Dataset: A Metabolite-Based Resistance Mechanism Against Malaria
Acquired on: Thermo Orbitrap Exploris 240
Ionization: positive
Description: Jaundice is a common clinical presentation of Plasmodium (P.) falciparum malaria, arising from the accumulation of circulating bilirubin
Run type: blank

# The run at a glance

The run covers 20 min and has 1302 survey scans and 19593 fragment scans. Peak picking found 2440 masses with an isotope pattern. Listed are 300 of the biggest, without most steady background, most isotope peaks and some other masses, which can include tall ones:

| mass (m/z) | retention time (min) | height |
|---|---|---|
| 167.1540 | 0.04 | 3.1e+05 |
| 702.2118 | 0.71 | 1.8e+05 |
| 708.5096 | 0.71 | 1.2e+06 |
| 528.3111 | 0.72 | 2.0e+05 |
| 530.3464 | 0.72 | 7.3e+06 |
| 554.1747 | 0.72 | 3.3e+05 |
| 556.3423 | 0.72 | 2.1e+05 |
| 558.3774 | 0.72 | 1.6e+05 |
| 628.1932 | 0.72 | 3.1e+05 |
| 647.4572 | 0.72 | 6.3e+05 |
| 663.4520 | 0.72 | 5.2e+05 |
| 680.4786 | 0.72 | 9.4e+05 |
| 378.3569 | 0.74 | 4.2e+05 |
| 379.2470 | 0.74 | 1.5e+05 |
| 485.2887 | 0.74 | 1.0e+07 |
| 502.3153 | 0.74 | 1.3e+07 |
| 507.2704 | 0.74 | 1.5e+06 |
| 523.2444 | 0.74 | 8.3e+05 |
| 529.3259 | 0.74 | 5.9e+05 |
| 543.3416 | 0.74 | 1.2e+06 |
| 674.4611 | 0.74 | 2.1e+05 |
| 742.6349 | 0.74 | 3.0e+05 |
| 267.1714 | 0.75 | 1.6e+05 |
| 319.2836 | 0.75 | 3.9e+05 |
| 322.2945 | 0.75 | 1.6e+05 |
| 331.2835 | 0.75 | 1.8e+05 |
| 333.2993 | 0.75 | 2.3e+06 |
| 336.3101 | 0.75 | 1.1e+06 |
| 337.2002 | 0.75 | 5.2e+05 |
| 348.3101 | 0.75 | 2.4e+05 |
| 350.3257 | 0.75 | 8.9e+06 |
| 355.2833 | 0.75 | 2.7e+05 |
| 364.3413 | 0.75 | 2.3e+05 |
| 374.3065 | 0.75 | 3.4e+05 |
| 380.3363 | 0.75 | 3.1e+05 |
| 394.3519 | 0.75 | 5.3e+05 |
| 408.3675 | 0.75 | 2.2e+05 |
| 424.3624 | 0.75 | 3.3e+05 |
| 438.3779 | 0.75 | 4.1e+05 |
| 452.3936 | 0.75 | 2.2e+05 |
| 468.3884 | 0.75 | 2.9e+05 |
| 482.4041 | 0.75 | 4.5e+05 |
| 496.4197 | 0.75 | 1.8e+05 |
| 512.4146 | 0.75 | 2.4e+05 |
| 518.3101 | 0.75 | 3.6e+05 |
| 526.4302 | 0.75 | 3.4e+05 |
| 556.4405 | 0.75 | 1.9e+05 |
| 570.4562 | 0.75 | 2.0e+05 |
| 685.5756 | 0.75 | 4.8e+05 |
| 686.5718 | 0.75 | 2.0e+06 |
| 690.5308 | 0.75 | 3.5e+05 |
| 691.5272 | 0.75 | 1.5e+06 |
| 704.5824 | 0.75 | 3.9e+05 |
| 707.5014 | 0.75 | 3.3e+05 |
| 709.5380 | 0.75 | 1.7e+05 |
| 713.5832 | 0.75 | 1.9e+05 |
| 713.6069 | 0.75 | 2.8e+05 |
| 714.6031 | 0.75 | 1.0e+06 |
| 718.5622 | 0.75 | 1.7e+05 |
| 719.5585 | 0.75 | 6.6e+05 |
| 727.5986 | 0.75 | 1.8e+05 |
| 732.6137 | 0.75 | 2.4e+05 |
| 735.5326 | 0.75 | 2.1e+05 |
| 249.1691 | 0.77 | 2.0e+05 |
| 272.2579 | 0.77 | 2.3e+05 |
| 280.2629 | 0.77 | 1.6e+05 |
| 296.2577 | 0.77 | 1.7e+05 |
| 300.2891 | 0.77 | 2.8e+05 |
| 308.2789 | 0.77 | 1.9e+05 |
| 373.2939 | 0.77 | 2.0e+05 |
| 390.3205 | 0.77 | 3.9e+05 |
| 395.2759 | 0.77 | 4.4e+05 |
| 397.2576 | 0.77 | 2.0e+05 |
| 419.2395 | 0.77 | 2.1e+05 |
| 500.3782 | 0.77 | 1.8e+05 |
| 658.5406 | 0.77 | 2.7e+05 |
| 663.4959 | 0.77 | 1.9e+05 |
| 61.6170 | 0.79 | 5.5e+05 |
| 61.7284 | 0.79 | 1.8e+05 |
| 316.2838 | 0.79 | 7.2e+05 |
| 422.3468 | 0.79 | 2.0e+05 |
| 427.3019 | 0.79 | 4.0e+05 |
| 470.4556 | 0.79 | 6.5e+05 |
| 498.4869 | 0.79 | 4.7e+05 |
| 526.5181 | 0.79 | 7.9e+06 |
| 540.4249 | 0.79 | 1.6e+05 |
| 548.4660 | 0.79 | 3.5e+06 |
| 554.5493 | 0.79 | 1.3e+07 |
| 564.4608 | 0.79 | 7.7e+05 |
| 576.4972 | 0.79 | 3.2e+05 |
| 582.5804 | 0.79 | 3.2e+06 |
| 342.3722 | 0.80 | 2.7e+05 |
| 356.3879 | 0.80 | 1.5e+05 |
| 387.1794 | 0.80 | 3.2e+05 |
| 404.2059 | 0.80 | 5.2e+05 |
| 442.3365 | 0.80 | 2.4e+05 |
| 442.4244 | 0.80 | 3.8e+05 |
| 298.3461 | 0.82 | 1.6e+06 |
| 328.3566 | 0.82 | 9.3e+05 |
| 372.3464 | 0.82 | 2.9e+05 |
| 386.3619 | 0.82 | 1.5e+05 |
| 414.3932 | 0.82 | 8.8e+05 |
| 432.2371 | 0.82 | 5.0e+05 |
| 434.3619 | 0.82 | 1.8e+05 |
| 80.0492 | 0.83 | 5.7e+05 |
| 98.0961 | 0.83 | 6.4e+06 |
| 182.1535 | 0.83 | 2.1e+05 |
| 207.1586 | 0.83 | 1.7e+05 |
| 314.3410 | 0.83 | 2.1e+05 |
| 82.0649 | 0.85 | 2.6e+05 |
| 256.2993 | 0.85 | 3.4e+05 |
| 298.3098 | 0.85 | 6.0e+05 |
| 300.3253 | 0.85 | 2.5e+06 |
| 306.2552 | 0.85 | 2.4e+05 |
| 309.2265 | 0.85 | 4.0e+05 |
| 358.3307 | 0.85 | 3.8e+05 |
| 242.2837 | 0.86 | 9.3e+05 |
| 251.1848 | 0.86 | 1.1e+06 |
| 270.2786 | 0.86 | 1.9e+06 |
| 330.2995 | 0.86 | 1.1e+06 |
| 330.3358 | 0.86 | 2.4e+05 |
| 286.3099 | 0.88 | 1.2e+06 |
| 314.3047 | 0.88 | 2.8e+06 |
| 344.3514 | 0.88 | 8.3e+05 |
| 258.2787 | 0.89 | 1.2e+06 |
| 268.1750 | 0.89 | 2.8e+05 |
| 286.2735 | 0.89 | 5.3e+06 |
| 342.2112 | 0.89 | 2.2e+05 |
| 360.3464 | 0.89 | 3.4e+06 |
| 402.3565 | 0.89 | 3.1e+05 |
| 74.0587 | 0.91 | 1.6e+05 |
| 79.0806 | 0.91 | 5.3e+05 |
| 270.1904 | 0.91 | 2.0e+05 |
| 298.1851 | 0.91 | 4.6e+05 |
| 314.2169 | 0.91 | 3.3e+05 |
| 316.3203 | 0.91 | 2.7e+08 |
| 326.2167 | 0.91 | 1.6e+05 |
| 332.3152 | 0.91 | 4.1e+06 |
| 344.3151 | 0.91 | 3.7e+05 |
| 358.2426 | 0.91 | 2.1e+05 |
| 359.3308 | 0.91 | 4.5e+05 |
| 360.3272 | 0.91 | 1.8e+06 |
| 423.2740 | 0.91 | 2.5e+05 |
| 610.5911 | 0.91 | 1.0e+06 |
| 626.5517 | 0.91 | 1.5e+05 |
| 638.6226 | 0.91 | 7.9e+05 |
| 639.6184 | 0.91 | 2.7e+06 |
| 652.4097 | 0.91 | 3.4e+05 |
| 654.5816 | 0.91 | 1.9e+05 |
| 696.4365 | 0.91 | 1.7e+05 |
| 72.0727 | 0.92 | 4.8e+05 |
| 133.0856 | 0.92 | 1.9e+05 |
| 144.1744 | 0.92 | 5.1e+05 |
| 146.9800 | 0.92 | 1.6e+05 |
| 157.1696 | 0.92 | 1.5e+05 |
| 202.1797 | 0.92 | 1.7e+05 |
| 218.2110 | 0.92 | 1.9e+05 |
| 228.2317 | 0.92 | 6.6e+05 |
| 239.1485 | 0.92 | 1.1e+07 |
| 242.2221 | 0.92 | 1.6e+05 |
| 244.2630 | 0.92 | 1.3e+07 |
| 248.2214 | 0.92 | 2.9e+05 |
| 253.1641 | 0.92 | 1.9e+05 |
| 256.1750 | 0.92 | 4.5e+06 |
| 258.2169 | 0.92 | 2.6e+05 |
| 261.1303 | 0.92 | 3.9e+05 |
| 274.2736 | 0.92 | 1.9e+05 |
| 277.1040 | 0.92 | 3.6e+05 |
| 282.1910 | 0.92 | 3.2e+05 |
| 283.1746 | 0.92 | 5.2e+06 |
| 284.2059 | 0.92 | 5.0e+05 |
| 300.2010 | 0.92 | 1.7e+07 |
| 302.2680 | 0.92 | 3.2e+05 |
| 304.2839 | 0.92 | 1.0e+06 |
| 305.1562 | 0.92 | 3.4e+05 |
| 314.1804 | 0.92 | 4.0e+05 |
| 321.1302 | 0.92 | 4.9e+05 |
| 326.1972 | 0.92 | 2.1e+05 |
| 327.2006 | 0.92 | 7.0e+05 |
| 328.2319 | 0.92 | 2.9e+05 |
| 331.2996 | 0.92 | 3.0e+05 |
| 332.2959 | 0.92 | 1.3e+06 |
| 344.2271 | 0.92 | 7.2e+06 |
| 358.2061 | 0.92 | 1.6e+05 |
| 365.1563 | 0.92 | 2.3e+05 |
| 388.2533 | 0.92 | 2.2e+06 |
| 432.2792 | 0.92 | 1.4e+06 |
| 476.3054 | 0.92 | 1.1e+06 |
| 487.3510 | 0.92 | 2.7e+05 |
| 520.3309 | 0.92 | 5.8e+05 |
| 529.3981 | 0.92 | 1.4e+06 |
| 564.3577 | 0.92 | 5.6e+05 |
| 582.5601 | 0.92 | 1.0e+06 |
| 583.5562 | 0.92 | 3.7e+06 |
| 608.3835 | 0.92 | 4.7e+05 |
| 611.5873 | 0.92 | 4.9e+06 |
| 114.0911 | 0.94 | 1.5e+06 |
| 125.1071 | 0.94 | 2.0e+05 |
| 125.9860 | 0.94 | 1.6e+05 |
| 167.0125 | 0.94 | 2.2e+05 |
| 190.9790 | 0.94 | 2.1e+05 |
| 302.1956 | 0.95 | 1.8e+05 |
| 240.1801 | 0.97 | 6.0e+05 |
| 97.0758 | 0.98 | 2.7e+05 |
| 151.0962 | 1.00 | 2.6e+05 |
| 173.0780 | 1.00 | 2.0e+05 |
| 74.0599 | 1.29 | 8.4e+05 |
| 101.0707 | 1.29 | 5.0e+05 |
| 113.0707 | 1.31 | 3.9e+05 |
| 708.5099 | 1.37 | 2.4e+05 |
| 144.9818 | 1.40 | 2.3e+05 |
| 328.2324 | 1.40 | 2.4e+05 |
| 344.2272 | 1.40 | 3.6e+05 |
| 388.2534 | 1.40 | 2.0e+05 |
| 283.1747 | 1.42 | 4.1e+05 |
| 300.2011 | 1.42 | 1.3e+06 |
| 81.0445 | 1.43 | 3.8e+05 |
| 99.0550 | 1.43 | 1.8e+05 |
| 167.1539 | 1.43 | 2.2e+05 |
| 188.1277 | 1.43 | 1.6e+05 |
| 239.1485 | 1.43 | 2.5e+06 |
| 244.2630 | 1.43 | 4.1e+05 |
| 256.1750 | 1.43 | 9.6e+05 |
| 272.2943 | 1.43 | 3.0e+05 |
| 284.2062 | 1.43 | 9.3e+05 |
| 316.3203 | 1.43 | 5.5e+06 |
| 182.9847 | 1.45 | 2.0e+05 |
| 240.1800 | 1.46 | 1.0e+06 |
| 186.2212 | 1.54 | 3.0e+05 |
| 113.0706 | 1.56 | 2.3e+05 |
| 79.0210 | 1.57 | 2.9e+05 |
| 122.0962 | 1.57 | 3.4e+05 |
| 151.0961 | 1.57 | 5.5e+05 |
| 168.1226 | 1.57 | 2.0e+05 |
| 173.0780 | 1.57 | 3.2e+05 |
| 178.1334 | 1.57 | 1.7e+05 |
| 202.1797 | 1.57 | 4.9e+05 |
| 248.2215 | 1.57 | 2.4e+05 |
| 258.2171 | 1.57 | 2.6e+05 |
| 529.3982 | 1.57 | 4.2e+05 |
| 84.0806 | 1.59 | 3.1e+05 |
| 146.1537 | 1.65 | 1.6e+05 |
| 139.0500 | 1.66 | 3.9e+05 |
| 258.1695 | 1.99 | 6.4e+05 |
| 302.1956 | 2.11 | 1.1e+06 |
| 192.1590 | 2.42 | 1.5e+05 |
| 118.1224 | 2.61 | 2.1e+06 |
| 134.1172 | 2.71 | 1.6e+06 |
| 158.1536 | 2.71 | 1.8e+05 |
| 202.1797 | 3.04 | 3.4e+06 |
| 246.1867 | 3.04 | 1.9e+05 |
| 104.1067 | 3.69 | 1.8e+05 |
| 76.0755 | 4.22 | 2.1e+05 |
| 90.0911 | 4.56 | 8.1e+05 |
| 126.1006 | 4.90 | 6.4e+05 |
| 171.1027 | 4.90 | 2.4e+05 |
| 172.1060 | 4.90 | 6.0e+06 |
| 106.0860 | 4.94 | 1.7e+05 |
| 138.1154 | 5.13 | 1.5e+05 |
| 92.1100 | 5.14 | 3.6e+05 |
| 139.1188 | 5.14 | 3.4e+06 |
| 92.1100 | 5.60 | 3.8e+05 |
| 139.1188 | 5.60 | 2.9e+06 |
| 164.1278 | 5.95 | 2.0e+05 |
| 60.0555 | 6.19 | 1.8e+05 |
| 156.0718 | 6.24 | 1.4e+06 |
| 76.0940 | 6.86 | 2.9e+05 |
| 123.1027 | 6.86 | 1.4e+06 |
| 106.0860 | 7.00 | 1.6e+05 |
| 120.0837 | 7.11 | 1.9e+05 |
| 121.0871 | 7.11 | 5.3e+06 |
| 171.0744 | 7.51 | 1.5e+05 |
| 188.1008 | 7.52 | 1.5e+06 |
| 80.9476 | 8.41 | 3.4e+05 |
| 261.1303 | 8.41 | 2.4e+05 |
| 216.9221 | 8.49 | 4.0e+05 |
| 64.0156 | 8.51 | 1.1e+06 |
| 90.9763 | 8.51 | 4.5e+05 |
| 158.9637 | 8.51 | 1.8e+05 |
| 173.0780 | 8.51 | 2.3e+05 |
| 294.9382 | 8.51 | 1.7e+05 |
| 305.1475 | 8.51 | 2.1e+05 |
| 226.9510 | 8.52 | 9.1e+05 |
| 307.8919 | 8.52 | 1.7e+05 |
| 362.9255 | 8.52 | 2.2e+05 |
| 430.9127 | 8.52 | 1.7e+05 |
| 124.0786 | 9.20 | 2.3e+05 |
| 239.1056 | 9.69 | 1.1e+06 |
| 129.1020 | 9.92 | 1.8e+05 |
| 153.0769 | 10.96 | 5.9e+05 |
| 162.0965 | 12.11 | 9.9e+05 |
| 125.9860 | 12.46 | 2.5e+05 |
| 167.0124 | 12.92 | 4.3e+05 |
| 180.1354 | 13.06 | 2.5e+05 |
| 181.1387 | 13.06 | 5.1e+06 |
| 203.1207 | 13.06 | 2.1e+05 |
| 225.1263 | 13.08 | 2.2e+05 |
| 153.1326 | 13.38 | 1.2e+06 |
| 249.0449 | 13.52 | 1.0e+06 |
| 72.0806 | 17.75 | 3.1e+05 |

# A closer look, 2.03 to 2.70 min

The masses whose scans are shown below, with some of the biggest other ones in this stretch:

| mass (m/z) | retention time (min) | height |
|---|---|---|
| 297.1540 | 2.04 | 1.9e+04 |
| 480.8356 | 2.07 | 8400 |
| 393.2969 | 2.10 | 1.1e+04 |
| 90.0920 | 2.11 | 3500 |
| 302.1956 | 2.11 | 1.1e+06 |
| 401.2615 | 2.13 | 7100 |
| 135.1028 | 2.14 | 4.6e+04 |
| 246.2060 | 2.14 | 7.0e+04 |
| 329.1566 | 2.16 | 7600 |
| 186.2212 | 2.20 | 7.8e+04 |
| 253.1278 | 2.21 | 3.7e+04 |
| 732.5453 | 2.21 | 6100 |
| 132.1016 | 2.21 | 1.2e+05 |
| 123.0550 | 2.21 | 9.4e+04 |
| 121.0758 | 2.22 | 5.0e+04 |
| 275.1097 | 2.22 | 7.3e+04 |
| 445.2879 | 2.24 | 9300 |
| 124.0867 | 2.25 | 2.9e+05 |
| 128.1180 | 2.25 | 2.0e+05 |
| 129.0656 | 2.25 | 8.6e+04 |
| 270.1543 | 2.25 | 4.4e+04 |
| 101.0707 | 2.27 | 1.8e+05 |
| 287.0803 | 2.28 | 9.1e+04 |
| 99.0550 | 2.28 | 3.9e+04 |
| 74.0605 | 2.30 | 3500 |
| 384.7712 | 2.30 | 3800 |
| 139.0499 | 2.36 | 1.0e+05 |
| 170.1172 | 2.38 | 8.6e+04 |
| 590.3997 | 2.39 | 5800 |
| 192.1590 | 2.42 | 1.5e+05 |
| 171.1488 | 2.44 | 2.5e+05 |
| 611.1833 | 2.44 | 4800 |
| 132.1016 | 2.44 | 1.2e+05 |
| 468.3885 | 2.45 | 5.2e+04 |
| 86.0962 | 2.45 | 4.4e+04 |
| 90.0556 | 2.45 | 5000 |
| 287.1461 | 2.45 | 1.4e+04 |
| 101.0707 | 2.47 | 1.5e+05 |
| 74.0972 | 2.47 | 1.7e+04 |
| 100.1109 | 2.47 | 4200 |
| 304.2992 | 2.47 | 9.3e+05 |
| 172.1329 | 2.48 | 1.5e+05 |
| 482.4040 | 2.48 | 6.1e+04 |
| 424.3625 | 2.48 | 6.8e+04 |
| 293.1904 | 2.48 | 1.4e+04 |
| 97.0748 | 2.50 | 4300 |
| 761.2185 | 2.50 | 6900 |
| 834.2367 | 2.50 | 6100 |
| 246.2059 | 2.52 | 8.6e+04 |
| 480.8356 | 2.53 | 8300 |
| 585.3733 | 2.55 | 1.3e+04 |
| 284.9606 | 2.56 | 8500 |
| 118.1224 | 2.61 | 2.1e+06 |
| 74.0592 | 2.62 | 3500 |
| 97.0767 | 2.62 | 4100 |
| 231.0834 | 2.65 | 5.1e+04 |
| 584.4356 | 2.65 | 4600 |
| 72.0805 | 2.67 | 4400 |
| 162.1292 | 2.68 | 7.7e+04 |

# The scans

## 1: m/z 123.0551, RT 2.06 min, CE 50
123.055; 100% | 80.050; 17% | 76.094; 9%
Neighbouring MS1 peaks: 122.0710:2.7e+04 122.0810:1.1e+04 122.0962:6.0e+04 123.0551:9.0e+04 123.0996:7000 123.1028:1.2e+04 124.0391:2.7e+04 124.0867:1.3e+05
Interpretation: Ion formula C6H7N2O+; adduct and structure open. A better scan would help confirm this.
Fragment ions:
80.050 = C5H6N+ (HNCO lost)
123.055 = precursor
Possible structures for C6H6N2O [M+H]+ (probability):
Nicotinamide, NC(=O)c1cccnc1 29%
Isonicotinamide, NC(=O)c1ccncc1 10%
4H-pyrrolo[1,2-e][1,2,5]oxadiazine, C1=NOc2cccn2C1 8%
not listed 53%

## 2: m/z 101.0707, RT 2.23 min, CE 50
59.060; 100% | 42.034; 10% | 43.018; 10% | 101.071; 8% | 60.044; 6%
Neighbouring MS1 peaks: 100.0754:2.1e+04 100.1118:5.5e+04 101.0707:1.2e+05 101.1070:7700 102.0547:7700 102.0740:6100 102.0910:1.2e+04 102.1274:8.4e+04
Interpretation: Ion C4H9N2O+, likely [M+H]+ of C4H8N2O; structure open.
Fragment ions:
42.034 = C2H4N+ (C2H5NO lost)
43.018 = C2H3O+ (C2H6N2 lost)
59.060 = C2H7N2+ (C2H2O lost)
60.044 = C2H6NO+ (C2H3N lost)
101.071 = precursor

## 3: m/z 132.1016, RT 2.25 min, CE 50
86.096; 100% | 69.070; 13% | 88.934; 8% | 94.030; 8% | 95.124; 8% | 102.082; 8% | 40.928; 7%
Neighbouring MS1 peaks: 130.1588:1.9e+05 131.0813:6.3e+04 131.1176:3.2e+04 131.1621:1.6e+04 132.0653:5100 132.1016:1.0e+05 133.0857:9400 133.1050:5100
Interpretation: Ion C6H14NO2+, likely [M+H]+ of C6H13NO2; structure open. Likely class: Carboxylic acids and derivatives.
Fragment ions:
69.070 = C5H9+ (CH5NO2 lost)
86.096 = C5H12N+ (CH2O2 lost)
Possible structures for C6H13NO2 [M+H]+ (probability):
Leucine, CC(C)CC(N)C(=O)O 26%
Isoleucine, CCC(C)C(N)C(=O)O 8%
Norleucine, CCCCC(N)C(=O)O 6%
not listed 60%

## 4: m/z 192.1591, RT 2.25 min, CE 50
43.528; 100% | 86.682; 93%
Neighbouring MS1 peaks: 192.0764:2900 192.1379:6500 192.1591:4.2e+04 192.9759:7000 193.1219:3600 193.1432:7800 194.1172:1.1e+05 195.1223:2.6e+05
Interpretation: Ion formula C9H22NO3+; adduct and structure open. A better scan would help confirm this. Some main peaks are unassigned, so the spectrum may be mixed.

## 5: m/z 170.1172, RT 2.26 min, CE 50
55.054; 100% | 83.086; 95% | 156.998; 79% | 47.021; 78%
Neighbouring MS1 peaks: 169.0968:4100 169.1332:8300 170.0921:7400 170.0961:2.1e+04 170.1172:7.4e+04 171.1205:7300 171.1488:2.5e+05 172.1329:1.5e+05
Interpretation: Ion formula C9H16NO2+; adduct and structure open.
Fragment ions:
55.054 = C4H7+
83.086 = C6H11+ (C3H5NO2 lost)

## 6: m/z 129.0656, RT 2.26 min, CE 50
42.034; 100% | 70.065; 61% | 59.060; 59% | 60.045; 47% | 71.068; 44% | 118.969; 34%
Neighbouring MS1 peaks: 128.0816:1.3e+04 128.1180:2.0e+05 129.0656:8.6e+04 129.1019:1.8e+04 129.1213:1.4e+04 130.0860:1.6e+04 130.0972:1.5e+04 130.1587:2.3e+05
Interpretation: Ion formula C5H9N2O2+; adduct and structure open.
Fragment ions:
42.034 = C2H4N+ (C3H5NO2 lost)
59.060 = C2H7N2+ (C3H2O2 lost)
60.045 = C2H6NO+ (C3H3NO lost)
70.065 = C4H8N+ (CHNO2 lost)

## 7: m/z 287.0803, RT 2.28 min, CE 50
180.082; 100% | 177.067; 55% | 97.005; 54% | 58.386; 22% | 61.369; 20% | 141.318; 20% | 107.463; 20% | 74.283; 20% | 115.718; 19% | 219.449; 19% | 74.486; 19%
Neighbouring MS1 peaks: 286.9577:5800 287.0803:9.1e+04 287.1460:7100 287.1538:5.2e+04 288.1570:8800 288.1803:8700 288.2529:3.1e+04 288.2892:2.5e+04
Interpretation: [M+H]+ of C9H20O6P2; best candidate, uncertain: CCC1(COP(C)(=O)OC)COP(C)(=O)OC1. A better scan would help confirm this.
Fragment ions:
97.005 = CH6O3P+
177.067 = C7H14O3P+
Possible structures for C9H20O6P2 [M+H]+ (probability):
CCC1(COP(C)(=O)OC)COP(C)(=O)OC1 67%
not listed 33%

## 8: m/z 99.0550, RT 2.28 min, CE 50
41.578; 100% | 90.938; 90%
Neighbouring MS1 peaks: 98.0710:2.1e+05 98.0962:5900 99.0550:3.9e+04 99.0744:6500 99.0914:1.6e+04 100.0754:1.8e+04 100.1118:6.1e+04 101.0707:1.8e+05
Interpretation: Ion formula probably C4H7N2O+. Another ion of the same compound would help confirm this. Some main peaks are unassigned, so the spectrum may be mixed.

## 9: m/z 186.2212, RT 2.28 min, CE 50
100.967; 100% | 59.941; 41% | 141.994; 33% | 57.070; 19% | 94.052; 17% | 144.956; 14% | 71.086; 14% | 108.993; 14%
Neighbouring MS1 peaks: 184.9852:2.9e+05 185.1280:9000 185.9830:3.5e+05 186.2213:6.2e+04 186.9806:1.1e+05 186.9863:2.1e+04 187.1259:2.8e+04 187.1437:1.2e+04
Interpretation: Ion formula probably C12H28N+. Some main peaks are unassigned, so the spectrum may be mixed. The spectrum may be mixed.

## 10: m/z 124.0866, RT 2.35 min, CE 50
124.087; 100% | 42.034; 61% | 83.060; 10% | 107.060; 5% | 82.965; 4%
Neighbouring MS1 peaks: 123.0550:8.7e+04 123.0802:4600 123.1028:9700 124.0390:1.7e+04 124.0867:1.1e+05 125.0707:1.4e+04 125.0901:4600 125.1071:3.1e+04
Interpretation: Ion C6H10N3+, likely [M+H]+ of C6H9N3; structure open.
Fragment ions:
42.034 = C2H4N+ (C4H6N2 lost)
83.060 = C4H7N2+ (C2H3N lost)
107.060 = C6H7N2+ (NH3 lost)
124.087 = precursor
Possible structures for C6H9N3 [M+H]+ (probability):
2,4,6-trimethyl-1,3,5-triazine, Cc1nc(C)nc(C)n1 8%
Cyanomethine, Cc1cc(N)nc(C)n1 8%
2,5-dimethylpyrimidin-4-amine, Cc1ncc(C)c(N)n1 3%
not listed 81%

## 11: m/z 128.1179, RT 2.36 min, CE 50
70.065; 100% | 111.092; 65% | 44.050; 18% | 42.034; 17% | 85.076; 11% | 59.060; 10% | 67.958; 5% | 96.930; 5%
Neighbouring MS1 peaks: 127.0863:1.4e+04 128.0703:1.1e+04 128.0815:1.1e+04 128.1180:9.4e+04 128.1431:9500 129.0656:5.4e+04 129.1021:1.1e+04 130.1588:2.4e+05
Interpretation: Ion C6H14N3+, likely [M+H]+ of C6H13N3; structure open.
Fragment ions:
42.034 = C2H4N+ (C4H10N2 lost)
44.050 = C2H6N+ (C4H8N2 lost)
59.060 = C2H7N2+ (C4H7N lost)
70.065 = C4H8N+ (C2H6N2 lost)
85.076 = C4H9N2+ (C2H5N lost)
111.092 = C6H11N2+ (NH3 lost)

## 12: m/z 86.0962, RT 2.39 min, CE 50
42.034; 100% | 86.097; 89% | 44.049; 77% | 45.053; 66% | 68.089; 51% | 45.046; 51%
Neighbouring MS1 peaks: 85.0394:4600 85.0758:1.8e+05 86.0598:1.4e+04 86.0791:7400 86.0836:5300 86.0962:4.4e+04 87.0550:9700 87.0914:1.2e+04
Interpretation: Ion formula C5H12N+; adduct and structure open. Possibly formed in the source.
Fragment ions:
42.034 = C2H4N+ (C3H8 lost)
44.049 = C2H6N+ (C3H6 lost)
86.097 = precursor

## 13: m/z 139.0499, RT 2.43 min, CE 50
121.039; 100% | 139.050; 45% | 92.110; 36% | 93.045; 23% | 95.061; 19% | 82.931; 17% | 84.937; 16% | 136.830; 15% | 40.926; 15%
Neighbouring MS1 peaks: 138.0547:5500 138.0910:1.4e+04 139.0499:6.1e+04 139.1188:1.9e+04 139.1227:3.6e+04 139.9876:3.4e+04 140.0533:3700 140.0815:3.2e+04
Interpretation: Ion C6H7N2O2+, likely [M+H]+ of C6H6N2O2; structure open.
Fragment ions:
93.045 = C5H5N2+ (CH2O2 lost)
95.061 = C5H7N2+ (CO2 lost)
121.039 = C6H5N2O+ (H2O lost)
139.050 = precursor
Possible structures for C6H6N2O2 [M+H]+ (probability):
Urocanic acid, O=C(O)C=Cc1cnc[nH]1 45%
2-aminonicotinic acid, Nc1ncccc1C(=O)O 5%
not listed 50%

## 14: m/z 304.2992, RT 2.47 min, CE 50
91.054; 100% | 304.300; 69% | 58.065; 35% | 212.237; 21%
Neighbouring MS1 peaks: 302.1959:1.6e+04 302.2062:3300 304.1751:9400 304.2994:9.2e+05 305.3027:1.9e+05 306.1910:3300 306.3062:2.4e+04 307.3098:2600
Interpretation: Benzododecinium, CCCCCCCCCCCC[N+](C)(C)Cc1ccccc1 or a close isomer (C21H38N, [M]+). Likely class: Benzene and substituted derivatives.
Fragment ions:
58.065 = C3H8N+
91.054 = C7H7+
212.237 = C14H30N+ (C7H8 lost)
304.300 = precursor

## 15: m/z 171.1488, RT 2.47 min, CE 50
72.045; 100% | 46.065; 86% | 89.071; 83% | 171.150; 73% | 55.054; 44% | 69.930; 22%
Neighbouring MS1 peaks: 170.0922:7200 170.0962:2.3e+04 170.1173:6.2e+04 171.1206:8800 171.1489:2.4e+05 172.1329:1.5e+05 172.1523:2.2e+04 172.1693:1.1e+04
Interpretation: 3-Cyclohexyl-1,1-dimethylurea, CN(C)C(=O)NC1CCCCC1; C9H18N2O, [M+H]+. No standard was run. Likely class: Organic carbonic acids and derivatives.
Fragment ions:
46.065 = C2H8N+
55.054 = C4H7+
72.045 = C3H6NO+ (C6H13N lost)
89.071 = C3H9N2O+ (C6H10 lost)
171.150 = precursor
Possible structures for C9H18N2O [M+H]+ (probability):
3-Cyclohexyl-1,1-dimethylurea, CN(C)C(=O)NC1CCCCC1 91%
not listed 9%

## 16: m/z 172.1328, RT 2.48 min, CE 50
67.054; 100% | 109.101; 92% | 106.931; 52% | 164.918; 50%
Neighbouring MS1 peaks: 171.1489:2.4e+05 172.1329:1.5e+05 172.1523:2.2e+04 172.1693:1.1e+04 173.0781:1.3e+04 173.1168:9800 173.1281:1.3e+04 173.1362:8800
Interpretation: Ion formula C9H18NO2+; adduct and structure open.
Fragment ions:
67.054 = C5H7+
109.101 = C8H13+ (CH5NO2 lost)

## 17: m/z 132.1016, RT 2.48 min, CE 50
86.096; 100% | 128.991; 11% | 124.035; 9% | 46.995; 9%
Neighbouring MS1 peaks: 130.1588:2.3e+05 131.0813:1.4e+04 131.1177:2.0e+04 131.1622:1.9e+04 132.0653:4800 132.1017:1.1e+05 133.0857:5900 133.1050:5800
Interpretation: Ion C6H14NO2+, likely [M+H]+ of C6H13NO2; structure open. Likely class: Carboxylic acids and derivatives.
Fragment ions:
86.096 = C5H12N+ (CH2O2 lost)
Possible structures for C6H13NO2 [M+H]+ (probability):
Isoleucine, CCC(C)C(N)C(=O)O 26%
Leucine, CC(C)CC(N)C(=O)O 3%
not listed 71%

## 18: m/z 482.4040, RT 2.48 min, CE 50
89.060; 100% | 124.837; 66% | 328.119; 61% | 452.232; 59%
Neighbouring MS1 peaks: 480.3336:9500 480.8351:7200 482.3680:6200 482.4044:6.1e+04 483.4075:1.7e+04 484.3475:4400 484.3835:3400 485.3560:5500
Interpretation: Ion formula C25H56NO7+; adduct and structure open. A better scan would help confirm this. Some main peaks are unassigned, so the spectrum may be mixed.

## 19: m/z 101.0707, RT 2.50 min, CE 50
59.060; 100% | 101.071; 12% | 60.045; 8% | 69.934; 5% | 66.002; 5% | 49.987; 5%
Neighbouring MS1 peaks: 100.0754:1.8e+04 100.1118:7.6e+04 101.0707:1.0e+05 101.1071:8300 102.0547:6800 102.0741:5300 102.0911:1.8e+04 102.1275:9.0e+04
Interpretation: Ion formula C4H9N2O+; adduct and structure open.
Fragment ions:
59.060 = C2H7N2+ (C2H2O lost)
60.045 = C2H6NO+ (C2H3N lost)
101.071 = precursor

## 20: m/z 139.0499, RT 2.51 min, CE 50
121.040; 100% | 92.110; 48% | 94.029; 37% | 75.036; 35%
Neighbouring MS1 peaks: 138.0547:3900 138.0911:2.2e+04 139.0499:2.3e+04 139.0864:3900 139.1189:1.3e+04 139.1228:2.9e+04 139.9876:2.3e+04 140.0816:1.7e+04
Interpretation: Ion C6H7N2O2+, likely [M+H]+ of C6H6N2O2; structure open. The spectrum may be mixed.
Fragment ions:
94.029 = C5H4NO+ (CH3NO lost)
121.040 = C6H5N2O+ (H2O lost)
Possible structures for C6H6N2O2 [M+H]+ (probability):
2-aminonicotinic acid, Nc1ncccc1C(=O)O 25%
Urocanic acid, O=C(O)C=Cc1cnc[nH]1 8%
Nicoxamat, O=C(NO)c1cccnc1 7%
not listed 60%

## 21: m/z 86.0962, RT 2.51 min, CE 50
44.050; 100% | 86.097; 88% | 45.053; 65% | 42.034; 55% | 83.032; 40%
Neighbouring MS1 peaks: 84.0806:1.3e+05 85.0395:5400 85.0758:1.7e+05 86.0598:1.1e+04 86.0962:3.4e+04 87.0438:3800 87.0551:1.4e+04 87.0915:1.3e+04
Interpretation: Ion formula C5H12N+; adduct and structure open. Possibly formed in the source.
Fragment ions:
42.034 = C2H4N+ (C3H8 lost)
44.050 = C2H6N+ (C3H6 lost)
86.097 = precursor

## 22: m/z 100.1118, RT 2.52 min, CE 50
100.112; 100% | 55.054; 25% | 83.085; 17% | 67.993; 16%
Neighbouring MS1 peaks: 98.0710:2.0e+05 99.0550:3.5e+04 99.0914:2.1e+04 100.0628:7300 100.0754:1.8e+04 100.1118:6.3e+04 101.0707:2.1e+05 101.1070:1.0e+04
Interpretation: Ion formula C6H14N+; adduct and structure open.
Fragment ions:
55.054 = C4H7+ (C2H7N lost)
83.085 = C6H11+ (NH3 lost)
100.112 = precursor

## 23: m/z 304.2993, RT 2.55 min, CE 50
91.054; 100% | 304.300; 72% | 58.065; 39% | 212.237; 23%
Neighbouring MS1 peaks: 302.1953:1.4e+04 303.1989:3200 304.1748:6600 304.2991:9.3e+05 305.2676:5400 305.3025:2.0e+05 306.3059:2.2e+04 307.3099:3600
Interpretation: Benzododecinium, CCCCCCCCCCCC[N+](C)(C)Cc1ccccc1 or a close isomer (C21H38N, [M]+). Likely class: Benzene and substituted derivatives.
Fragment ions:
58.065 = C3H8N+
91.054 = C7H7+
212.237 = C14H30N+ (C7H8 lost)
304.300 = precursor

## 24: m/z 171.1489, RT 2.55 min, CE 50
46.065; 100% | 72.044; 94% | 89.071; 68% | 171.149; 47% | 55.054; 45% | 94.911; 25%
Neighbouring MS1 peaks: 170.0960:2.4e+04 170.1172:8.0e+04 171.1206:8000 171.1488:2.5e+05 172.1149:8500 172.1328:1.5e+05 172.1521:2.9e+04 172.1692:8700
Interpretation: Ion C9H19N2O+, likely [M+H]+ of C9H18N2O; structure open. Likely class: Organic carbonic acids and derivatives.
Fragment ions:
46.065 = C2H8N+
55.054 = C4H7+
72.044 = C3H6NO+ (C6H13N lost)
89.071 = C3H9N2O+ (C6H10 lost)
171.149 = precursor
Possible structures for C9H18N2O [M+H]+ (probability):
3-Cyclohexyl-1,1-dimethylurea, CN(C)C(=O)NC1CCCCC1 19%
not listed 81%

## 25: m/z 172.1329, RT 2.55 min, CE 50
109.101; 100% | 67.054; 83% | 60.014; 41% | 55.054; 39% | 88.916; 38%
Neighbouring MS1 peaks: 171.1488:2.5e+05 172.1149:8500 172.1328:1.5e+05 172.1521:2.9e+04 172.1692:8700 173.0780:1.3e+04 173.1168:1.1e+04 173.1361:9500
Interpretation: Ion formula C9H18NO2+; adduct and structure open.
Fragment ions:
55.054 = C4H7+
67.054 = C5H7+
109.101 = C8H13+ (CH5NO2 lost)

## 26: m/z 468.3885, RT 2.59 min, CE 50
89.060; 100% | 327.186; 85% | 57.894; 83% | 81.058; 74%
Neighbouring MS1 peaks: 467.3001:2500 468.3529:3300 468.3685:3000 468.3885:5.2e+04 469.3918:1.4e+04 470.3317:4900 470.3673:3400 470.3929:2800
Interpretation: Ion formula probably C24H54NO7+. A better scan would help confirm this.

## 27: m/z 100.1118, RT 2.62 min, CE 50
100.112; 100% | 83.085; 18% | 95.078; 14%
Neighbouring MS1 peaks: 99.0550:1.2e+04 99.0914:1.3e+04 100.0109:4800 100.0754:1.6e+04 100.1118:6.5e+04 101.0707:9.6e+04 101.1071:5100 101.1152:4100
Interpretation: Ion formula C6H14N+; adduct and structure open. A better scan would help confirm this.
Fragment ions:
83.085 = C6H11+ (NH3 lost)
100.112 = precursor

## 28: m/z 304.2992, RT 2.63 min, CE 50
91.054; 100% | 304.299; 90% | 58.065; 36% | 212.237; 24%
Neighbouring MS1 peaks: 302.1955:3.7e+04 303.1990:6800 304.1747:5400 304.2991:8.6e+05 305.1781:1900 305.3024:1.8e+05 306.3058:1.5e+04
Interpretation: Benzododecinium, CCCCCCCCCCCC[N+](C)(C)Cc1ccccc1 or a close isomer (C21H38N, [M]+). Likely class: Benzene and substituted derivatives.
Fragment ions:
58.065 = C3H8N+
91.054 = C7H7+
212.237 = C14H30N+ (C7H8 lost)
304.299 = precursor

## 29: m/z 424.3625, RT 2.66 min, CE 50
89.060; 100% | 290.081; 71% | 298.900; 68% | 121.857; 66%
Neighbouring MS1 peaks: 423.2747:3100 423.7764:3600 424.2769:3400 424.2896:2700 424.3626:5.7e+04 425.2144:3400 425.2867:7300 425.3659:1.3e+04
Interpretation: Ion formula probably C22H50NO6+. A better scan would help confirm this. Some main peaks are unassigned, so the spectrum may be mixed.

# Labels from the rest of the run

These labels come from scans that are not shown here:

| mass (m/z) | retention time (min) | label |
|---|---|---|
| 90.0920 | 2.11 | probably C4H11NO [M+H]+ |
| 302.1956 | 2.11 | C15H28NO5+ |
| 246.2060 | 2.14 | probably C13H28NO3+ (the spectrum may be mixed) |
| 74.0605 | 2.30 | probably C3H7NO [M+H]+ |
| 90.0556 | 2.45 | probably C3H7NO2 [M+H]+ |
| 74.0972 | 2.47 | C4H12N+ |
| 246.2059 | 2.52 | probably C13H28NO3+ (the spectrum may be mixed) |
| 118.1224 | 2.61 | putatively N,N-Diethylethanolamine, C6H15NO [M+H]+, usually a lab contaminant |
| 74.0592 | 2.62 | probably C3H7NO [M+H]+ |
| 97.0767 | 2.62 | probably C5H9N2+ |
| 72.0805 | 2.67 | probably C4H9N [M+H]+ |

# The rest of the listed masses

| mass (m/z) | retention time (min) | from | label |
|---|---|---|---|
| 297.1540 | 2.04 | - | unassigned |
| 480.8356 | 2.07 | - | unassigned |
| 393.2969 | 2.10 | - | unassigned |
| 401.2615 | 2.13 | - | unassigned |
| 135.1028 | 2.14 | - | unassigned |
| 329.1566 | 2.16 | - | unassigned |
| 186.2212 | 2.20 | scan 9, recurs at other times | tentatively C12H28N+ (the spectrum may be mixed) (perhaps background, or a peak's tail) |
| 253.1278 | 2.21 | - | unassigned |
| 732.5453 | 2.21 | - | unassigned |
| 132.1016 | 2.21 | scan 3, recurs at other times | probably C6H13NO2 [M+H]+ (perhaps background, or a peak's tail) |
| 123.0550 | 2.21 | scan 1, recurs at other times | probably C6H7N2O+ (perhaps background, or a peak's tail) |
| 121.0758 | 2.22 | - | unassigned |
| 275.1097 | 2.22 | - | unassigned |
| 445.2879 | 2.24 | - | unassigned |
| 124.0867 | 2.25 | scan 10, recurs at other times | probably C6H9N3 [M+H]+ (perhaps background, or a peak's tail) |
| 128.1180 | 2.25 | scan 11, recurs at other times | probably C6H13N3 [M+H]+ (perhaps background, or a peak's tail) |
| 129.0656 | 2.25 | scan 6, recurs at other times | C5H9N2O2+ (perhaps background, or a peak's tail) |
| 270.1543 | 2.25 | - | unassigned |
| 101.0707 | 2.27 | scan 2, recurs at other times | probably C4H8N2O [M+H]+ (perhaps background, or a peak's tail) |
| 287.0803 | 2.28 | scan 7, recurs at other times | tentatively CCC1(COP(C)(=O)OC)COP(C)(=O)OC1, C9H20O6P2 [M+H]+, usually a lab contaminant (perhaps background, or a peak's tail) |
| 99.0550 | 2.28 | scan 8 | tentatively C4H7N2O+ (the spectrum may be mixed) |
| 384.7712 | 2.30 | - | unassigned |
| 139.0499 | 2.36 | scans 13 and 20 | probably C6H6N2O2 [M+H]+ |
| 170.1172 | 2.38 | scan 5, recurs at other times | C9H16NO2+ (perhaps background, or a peak's tail) |
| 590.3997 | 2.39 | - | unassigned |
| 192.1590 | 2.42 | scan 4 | probably C9H22NO3+ (the spectrum may be mixed) |
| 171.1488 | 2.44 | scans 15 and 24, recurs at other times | 3-Cyclohexyl-1,1-dimethylurea, C9H18N2O [M+H]+ (perhaps background, or a peak's tail) |
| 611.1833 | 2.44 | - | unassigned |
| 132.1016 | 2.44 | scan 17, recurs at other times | probably C6H13NO2 [M+H]+ (perhaps background, or a peak's tail) |
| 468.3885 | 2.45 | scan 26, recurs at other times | tentatively C24H54NO7+ (perhaps background, or a peak's tail) |
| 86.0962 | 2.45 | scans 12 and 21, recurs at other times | C5H12N+ (perhaps background, or a peak's tail) |
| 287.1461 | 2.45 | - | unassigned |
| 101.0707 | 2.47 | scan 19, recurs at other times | C4H9N2O+ (perhaps background, or a peak's tail) |
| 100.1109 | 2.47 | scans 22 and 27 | C6H14N+ |
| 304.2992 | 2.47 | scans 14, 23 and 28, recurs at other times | Benzododecinium or an isomer, C21H38N [M]+, usually a lab contaminant (perhaps background, or a peak's tail) |
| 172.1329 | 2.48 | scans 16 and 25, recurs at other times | C9H18NO2+ (perhaps background, or a peak's tail) |
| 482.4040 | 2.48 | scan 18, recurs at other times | probably C25H56NO7+ (the spectrum may be mixed) (perhaps background, or a peak's tail) |
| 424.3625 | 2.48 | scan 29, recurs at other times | tentatively C22H50NO6+ (the spectrum may be mixed) (perhaps background, or a peak's tail) |
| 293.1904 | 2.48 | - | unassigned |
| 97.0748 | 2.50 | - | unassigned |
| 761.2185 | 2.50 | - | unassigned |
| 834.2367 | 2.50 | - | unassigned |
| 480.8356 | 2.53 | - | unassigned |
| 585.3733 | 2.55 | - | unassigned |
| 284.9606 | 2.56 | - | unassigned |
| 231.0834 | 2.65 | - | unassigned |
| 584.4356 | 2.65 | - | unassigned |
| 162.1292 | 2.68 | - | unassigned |